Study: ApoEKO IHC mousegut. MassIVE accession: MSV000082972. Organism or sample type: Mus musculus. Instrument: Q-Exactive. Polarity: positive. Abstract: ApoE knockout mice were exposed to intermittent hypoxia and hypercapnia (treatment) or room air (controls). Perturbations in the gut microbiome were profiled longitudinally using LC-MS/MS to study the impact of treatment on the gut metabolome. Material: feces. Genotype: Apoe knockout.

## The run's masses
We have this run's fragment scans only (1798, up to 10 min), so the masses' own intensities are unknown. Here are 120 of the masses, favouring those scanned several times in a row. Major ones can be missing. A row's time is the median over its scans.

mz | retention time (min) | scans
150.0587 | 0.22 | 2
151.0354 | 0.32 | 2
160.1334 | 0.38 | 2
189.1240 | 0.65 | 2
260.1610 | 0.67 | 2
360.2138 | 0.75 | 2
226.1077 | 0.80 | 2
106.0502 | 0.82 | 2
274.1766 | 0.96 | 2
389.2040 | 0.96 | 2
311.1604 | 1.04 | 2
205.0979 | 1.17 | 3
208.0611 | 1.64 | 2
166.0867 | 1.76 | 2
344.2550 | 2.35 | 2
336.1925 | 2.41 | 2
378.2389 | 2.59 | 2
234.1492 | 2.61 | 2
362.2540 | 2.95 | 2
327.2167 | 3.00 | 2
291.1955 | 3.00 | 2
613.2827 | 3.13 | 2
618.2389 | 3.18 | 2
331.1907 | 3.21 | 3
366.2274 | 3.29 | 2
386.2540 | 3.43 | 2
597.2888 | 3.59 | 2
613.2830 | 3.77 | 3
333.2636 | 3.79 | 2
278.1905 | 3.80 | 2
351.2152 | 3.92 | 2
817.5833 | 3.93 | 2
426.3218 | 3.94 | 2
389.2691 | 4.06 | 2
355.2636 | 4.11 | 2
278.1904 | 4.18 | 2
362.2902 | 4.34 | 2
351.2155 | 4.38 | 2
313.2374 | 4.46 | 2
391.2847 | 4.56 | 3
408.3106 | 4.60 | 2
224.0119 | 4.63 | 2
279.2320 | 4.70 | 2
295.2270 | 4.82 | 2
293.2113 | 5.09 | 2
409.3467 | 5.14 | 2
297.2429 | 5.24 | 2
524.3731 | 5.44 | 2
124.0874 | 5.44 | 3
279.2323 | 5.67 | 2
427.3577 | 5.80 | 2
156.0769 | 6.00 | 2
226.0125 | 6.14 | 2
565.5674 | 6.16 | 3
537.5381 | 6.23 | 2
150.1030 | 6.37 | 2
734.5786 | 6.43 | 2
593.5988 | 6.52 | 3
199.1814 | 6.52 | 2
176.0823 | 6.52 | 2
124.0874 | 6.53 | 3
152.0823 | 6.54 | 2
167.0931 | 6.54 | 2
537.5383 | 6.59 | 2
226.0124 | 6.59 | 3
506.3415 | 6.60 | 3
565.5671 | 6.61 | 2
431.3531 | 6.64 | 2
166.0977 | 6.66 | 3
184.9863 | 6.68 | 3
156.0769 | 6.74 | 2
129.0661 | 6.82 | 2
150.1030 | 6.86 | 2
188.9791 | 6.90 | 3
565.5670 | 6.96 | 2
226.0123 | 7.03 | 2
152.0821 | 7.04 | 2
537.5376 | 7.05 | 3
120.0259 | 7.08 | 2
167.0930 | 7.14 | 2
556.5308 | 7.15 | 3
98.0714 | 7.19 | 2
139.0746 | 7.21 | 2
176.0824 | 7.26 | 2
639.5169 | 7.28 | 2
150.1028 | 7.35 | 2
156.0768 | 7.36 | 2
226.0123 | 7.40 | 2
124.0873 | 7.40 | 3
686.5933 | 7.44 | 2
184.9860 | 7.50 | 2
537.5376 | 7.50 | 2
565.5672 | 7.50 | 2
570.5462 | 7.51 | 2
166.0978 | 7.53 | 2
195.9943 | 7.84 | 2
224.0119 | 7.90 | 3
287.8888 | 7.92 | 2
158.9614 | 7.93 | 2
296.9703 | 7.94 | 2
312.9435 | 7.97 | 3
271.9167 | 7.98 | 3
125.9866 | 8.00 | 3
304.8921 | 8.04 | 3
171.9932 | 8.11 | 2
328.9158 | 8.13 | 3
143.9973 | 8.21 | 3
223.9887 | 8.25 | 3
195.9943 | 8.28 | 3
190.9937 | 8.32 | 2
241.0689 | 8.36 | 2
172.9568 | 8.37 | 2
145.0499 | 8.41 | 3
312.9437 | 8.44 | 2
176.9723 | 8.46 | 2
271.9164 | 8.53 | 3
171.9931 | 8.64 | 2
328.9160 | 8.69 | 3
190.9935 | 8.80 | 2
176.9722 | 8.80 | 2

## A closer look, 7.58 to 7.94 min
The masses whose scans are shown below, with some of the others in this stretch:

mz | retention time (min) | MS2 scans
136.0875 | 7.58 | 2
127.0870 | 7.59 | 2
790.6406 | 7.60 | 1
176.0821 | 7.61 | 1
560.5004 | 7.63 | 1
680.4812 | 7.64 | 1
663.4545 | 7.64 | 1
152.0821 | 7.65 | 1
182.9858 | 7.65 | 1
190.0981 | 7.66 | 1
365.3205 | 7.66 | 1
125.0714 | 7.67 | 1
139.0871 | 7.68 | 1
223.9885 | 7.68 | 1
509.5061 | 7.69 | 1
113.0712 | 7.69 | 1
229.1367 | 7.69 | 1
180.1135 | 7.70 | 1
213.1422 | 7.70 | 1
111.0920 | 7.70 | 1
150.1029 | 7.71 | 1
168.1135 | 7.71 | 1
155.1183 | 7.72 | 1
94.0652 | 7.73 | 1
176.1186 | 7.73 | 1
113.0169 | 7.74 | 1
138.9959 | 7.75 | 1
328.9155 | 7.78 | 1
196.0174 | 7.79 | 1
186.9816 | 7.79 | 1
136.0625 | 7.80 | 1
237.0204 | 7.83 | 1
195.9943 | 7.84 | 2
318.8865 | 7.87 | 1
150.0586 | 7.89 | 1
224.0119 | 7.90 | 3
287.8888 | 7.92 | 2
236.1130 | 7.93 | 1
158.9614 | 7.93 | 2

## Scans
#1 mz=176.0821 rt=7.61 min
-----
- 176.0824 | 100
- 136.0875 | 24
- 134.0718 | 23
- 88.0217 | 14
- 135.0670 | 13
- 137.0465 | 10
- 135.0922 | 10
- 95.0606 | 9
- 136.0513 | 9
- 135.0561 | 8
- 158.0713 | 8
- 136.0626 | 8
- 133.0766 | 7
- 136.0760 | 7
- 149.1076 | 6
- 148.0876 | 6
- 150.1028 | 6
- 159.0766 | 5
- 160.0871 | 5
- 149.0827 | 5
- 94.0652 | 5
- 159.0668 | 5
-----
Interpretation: Ion formula probably C9H10N3O+.
Annotated peaks: 94.0652: C6H8N+ loss of C3H2N2O; 95.0606: C5H7N2+ loss of C4H3NO; 133.0766: C8H9N2+ loss of HNCO; 134.0718: C7H8N3+ loss of C2H2O; 135.0561: C7H7N2O+ loss of C2H3N; 136.0513: C6H6N3O+ loss of C3H4; 136.0626: C7H8N2O+•; 136.0760: C8H10NO+ loss of CN2; 148.0876: C8H10N3+ loss of CO; 158.0713: C9H8N3+ loss of H2O; 176.0824: C9H10N3O+ precursor

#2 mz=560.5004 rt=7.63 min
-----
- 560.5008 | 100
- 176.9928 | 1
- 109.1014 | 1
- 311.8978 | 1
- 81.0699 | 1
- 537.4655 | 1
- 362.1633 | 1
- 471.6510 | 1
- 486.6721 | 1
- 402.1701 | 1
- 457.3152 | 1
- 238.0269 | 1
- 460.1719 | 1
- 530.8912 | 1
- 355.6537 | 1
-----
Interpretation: Ion formula probably C34H67NNaO3+. A better scan would help confirm this.

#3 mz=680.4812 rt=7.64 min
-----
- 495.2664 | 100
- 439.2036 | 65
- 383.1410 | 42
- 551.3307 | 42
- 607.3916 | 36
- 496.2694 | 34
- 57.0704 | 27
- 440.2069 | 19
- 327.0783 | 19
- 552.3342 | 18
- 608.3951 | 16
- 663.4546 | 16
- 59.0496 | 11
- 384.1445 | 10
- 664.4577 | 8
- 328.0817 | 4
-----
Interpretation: Likely Tris(2,4-di-tert-butylphenyl)phosphate, CC(C)(C)c1ccc(OP(=O)(Oc2ccc(C(C)(C)C)cc2C(C)(C)C)Oc2ccc(C(C)(C)C)cc2C(C)(C)C)c(C(C)(C)C)c1 (C42H63O4P, [M+NH4]+). Likely class: Organic phosphoric acids and derivatives.
Chance of each structure for C42H63O4P [M+NH4]+: 75% Tris(2,4-di-tert-butylphenyl)phosphate, CC(C)(C)c1ccc(OP(=O)(Oc2ccc(C(C)(C)C)cc2C(C)(C)C)Oc2ccc(C(C)(C)C)cc2C(C)(C)C)c(C(C)(C)C)c1; 25% something else
Annotated peaks: 57.0704: C4H9+ from *C(C)(C)C; 59.0496: C3H7O+; 327.0783: C18H16O4P+; 383.1410: C22H24O4P+; 439.2036: C26H32O4P+; 495.2664: C30H40O4P+; 551.3307: C34H48O4P+; 607.3916: C38H56O4P+ loss of C4H11N; 663.4546: C42H64O4P+ loss of NH3

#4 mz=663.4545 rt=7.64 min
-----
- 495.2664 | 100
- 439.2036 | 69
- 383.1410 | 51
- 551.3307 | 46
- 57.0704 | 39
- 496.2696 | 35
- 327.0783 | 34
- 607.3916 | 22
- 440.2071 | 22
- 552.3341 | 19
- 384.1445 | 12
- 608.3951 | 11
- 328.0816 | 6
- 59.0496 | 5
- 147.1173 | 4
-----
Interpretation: Elutes with scan 3, and together they fit one molecule, C42H63O4P, as [M+NH4]+ there and [M+H]+ here. Neutral formula C42H63O4P ([M+H]+); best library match Tris(2,4-di-tert-butylphenyl)phosphate, SMILES CC(C)(C)c1ccc(OP(=O)(Oc2ccc(C(C)(C)C)cc2C(C)(C)C)Oc2ccc(C(C)(C)C)cc2C(C)(C)C)c(C(C)(C)C)c1. No standard was run, so an isomer is possible.
Annotated peaks: 327.0783: C18H16O4P+; 383.1410: C22H24O4P+; 439.2036: C26H32O4P+; 495.2664: C30H40O4P+; 551.3307: C34H48O4P+; 607.3916: C38H56O4P+ loss of C4H8

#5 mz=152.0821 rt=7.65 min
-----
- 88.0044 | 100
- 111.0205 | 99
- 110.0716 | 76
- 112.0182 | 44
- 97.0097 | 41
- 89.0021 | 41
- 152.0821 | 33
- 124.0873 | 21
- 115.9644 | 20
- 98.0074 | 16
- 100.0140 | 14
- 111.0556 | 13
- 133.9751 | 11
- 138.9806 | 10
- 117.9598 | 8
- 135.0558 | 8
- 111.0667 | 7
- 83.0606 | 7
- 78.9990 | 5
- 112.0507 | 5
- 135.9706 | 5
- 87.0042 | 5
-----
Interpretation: Composition C7H10N3O+; not identified further. A better scan would help confirm this. Much of the strong signal is not assigned to this ion.

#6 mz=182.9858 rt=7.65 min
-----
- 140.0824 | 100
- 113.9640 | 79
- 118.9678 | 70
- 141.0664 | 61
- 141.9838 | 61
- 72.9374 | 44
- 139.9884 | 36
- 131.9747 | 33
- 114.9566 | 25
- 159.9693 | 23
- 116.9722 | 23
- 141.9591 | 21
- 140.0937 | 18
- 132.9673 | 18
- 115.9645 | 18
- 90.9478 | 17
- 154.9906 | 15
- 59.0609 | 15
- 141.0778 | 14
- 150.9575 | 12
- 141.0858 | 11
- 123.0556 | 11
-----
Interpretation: Likely inorganic or metal-containing ion. A better scan would help confirm this.

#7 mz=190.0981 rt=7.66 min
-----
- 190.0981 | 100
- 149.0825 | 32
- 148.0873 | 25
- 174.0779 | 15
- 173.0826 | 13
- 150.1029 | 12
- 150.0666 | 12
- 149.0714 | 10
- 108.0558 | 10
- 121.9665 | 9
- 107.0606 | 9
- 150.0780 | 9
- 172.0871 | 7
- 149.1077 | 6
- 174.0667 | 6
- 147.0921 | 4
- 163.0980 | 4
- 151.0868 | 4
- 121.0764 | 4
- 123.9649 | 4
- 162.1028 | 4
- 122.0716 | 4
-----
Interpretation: Composition C10H12N3O+; not identified further. A better scan would help confirm this.
Annotated peaks: 107.0606: C6H7N2+ loss of C4H5NO; 108.0558: C5H6N3+ loss of C5H6O; 121.0764: C7H9N2+ loss of C3H3NO; 122.0716: C6H8N3+ loss of C4H4O; 147.0921: C9H11N2+ loss of HNCO; 148.0873: C8H10N3+ loss of C2H2O; 149.0714: C8H9N2O+ loss of C2H3N; 150.0666: C7H8N3O+ loss of C3H4; 151.0868: C8H11N2O+ loss of C2HN; 162.1028: C9H12N3+ loss of CO; 172.0871: C10H10N3+ loss of H2O; 174.0667: C9H8N3O+ loss of CH4; 190.0981: C10H12N3O+ precursor

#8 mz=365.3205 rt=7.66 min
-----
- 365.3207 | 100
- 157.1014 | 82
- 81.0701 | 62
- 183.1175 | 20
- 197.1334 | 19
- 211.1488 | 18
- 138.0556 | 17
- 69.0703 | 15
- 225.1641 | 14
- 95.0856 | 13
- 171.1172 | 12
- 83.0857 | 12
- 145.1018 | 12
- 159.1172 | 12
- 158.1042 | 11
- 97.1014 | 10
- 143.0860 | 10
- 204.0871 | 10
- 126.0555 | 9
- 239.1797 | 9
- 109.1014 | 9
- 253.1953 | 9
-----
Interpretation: C27H41+; most likely C27H44O2 as [M+H-2H2O]+. No structure assigned. Likely class: Steroids and steroid derivatives.
Annotated peaks: 69.0703: C5H9+; 81.0701: C6H9+; 83.0857: C6H11+; 95.0856: C7H11+; 97.1014: C7H13+; 109.1014: C8H13+; 143.0860: C11H11+; 145.1018: C11H13+; 157.1014: C12H13+; 159.1172: C12H15+; 171.1172: C13H15+; 183.1175: C14H15+; 197.1334: C15H17+; 211.1488: C16H19+; 225.1641: C17H21+; 239.1797: C18H23+; 253.1953: C19H25+; 365.3207: C27H41+ precursor

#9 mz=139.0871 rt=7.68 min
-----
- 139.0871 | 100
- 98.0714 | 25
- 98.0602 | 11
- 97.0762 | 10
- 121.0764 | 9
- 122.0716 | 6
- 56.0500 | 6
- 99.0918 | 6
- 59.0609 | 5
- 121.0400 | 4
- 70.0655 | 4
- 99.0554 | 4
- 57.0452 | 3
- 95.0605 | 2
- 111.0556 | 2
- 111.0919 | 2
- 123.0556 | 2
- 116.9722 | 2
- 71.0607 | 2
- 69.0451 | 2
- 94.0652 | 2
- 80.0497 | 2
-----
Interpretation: Ion formula probably C7H11N2O+.
Annotated peaks: 56.0500: C3H6N+ loss of C4H5NO; 57.0452: C2H5N2+ loss of C5H6O; 59.0609: C2H7N2+ loss of C5H4O; 69.0451: C3H5N2+ loss of C4H6O; 70.0655: C4H8N+ loss of C3H3NO; 71.0607: C3H7N2+ loss of C4H4O; 80.0497: C5H6N+ loss of C2H5NO; 94.0652: C6H8N+ loss of CH3NO; 95.0605: C5H7N2+ loss of C2H4O; 97.0762: C5H9N2+ loss of C2H2O; 98.0602: C5H8NO+ loss of C2H3N; 99.0554: C4H7N2O+ loss of C3H4; 111.0556: C5H7N2O+ loss of C2H4; 111.0919: C6H11N2+ loss of CO; 121.0764: C7H9N2+ loss of H2O; 123.0556: C6H7N2O+ loss of CH4; 139.0871: C7H11N2O+ precursor

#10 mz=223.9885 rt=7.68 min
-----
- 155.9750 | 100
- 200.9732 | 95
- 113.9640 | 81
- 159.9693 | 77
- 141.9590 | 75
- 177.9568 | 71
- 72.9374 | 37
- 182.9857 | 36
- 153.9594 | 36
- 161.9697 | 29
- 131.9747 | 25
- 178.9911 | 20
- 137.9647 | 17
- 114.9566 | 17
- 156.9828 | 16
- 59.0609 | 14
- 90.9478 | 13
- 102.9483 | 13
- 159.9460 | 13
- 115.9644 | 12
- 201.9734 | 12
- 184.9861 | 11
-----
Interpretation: Likely inorganic or metal-containing ion.

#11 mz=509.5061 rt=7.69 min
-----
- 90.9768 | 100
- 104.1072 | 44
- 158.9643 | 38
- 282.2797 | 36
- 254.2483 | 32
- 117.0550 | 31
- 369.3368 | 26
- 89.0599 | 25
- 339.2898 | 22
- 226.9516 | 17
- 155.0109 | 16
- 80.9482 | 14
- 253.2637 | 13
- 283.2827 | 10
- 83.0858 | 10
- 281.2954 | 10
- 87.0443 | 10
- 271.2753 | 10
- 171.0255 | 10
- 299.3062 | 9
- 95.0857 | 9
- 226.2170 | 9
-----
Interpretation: Ion formula probably C32H65N2O2+. A better scan would help confirm this. Much of the strong signal is not assigned to this ion.

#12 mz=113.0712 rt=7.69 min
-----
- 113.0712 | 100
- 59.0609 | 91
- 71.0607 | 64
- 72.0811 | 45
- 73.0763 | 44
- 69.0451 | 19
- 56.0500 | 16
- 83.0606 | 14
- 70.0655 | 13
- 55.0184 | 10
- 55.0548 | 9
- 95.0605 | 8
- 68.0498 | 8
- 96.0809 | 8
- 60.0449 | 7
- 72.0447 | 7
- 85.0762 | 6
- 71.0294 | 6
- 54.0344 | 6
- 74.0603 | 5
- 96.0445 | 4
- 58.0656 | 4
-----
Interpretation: C5H9N2O+; most likely C5H8N2O as [M+H]+. No structure assigned.
Chance of each structure for C5H8N2O [M+H]+: 18% 2-methyl-4,5-dihydro-1H-pyrimidin-6-one, CC1=NCCC(=O)N1; 4% N-(1-aminoethylidene)prop-2-enamide, C=CC(=O)N=C(C)N; 4% 6-Methyl-2,3,4,5-tetrahydropyridazin-3-one, CC1=NNC(=O)CC1; 74% something else
Annotated peaks: 54.0344: C3H4N+ loss of C2H5NO; 55.0184: C3H3O+ loss of C2H6N2; 55.0548: C4H7+ loss of CH2N2O; 56.0500: C3H6N+ loss of C2H3NO; 58.0656: C3H8N+ loss of C2HNO; 59.0609: C2H7N2+ loss of C3H2O; 60.0449: C2H6NO+ loss of C3H3N; 68.0498: C4H6N+ loss of CH3NO; 69.0451: C3H5N2+ loss of C2H4O; 70.0655: C4H8N+ loss of HNCO; 71.0607: C3H7N2+ loss of C2H2O; 72.0447: C3H6NO+ loss of C2H3N; 74.0603: C3H8NO+ loss of C2HN; 83.0606: C4H7N2+ loss of CH2O; 85.0762: C4H9N2+ loss of CO; 95.0605: C5H7N2+ loss of H2O; 96.0445: C5H6NO+ loss of NH3; 113.0712: C5H9N2O+ precursor

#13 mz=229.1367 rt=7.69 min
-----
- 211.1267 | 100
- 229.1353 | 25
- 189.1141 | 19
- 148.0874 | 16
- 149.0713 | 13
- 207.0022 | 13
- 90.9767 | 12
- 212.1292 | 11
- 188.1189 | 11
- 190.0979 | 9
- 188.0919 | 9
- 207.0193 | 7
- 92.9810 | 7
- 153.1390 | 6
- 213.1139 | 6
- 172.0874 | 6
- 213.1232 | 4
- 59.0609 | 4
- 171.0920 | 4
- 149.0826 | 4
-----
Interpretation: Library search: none. Ranked ion formulas (unconfirmed): C11H21N2OS+, score 0.16. Neutral losses: H2O to 211.1267. Low-mass fragments fit 153.1390 C9H17N2+.

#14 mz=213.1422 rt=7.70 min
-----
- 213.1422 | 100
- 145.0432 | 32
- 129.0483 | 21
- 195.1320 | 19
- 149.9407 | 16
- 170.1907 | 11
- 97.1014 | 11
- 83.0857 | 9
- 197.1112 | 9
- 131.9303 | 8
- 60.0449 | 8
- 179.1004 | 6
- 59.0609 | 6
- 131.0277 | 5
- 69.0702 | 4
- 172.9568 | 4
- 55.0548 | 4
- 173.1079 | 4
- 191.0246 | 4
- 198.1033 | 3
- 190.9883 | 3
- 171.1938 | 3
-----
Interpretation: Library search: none. No formula scored well. Neutral losses: H2O to 195.1320. Low-mass fragments fit 97.1014 C7H13+, 83.0857 C6H11+, 69.0702 C5H9+, 59.0609 C2H7N2+, 55.0548 C4H7+.

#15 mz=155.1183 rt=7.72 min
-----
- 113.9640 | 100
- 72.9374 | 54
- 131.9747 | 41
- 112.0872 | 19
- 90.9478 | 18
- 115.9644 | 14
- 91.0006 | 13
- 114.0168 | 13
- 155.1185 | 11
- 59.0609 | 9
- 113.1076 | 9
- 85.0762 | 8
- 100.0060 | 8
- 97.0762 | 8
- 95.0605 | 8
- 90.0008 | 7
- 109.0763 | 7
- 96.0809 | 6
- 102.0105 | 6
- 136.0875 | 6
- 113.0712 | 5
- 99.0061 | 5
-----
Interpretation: Ion formula probably C8H15N2O+. This ion alone may not settle the call. Much of the strong signal is not assigned to this ion.

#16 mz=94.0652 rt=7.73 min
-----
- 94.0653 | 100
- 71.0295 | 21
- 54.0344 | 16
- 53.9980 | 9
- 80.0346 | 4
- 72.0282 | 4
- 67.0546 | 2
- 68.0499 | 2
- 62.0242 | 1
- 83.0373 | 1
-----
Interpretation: Ion formula probably C6H8N+.

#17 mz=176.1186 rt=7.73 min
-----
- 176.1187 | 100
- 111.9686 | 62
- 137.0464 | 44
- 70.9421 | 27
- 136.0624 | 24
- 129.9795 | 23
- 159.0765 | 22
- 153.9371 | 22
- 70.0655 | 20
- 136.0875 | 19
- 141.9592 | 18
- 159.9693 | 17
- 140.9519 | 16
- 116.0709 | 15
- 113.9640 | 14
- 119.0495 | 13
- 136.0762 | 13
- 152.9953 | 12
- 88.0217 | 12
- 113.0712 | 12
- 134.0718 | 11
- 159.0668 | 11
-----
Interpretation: Composition C10H14N3+; not identified further. A better scan would help confirm this. Much of the strong signal is not assigned to this ion.

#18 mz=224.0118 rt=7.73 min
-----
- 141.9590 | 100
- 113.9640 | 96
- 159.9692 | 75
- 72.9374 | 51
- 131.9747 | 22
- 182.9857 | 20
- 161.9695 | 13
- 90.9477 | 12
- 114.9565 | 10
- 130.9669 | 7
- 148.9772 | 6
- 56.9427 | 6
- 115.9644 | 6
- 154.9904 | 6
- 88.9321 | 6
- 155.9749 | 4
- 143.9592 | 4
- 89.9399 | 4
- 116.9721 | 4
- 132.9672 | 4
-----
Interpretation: Likely inorganic or metal-containing ion.

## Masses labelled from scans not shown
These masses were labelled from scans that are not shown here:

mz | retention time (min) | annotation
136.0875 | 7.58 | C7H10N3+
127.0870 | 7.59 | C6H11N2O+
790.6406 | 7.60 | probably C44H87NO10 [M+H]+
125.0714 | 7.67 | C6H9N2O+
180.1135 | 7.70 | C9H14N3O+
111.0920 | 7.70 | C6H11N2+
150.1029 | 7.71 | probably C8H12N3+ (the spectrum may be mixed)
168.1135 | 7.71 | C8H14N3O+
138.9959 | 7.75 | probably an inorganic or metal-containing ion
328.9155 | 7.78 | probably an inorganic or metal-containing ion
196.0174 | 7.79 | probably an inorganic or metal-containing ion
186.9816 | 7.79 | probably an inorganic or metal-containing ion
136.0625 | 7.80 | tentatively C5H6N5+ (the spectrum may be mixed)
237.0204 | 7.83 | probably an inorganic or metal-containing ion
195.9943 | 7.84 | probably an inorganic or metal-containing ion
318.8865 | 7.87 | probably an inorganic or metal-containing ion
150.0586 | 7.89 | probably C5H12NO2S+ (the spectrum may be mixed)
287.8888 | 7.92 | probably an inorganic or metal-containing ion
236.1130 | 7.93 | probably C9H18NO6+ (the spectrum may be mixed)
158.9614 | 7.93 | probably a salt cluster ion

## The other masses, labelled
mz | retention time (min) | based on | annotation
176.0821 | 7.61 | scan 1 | tentatively C9H10N3O+
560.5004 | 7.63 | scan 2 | tentatively C34H67NNaO3+
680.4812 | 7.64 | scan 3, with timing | probably [M+NH4]+ of the molecule that gives 663.4545 (putatively Tris(2,4-di-tert-butylphenyl)phosphate), usually a lab contaminant
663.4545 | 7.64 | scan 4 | putatively Tris(2,4-di-tert-butylphenyl)phosphate, C42H63O4P [M+H]+, usually a lab contaminant
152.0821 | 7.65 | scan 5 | probably C7H10N3O+ (the spectrum may be mixed)
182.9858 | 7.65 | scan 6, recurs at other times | probably an inorganic or metal-containing ion (perhaps background, or a peak's tail)
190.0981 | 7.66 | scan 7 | probably C10H12N3O+
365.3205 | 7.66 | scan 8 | probably C27H44O2 [M+H-2H2O]+
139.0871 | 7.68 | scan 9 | tentatively C7H11N2O+
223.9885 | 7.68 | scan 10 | probably an inorganic or metal-containing ion
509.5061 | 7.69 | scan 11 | tentatively C32H65N2O2+ (the spectrum may be mixed)
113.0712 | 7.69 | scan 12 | probably C5H8N2O [M+H]+
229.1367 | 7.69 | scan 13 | unassigned
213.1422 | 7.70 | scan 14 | unassigned
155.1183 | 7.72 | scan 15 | tentatively C8H15N2O+ (the spectrum may be mixed)
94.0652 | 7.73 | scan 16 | tentatively C6H8N+
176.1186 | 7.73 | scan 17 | probably C10H14N3+ (the spectrum may be mixed)
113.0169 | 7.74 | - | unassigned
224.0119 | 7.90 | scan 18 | probably an inorganic or metal-containing ion

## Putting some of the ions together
- At 7.64 min, 2 masses probably come from one molecule, putatively Tris(2,4-di-tert-butylphenyl)phosphate (C42H63O4P), usually a lab contaminant: 663.4545 [M+H]+ and 680.4812 [M+NH4]+.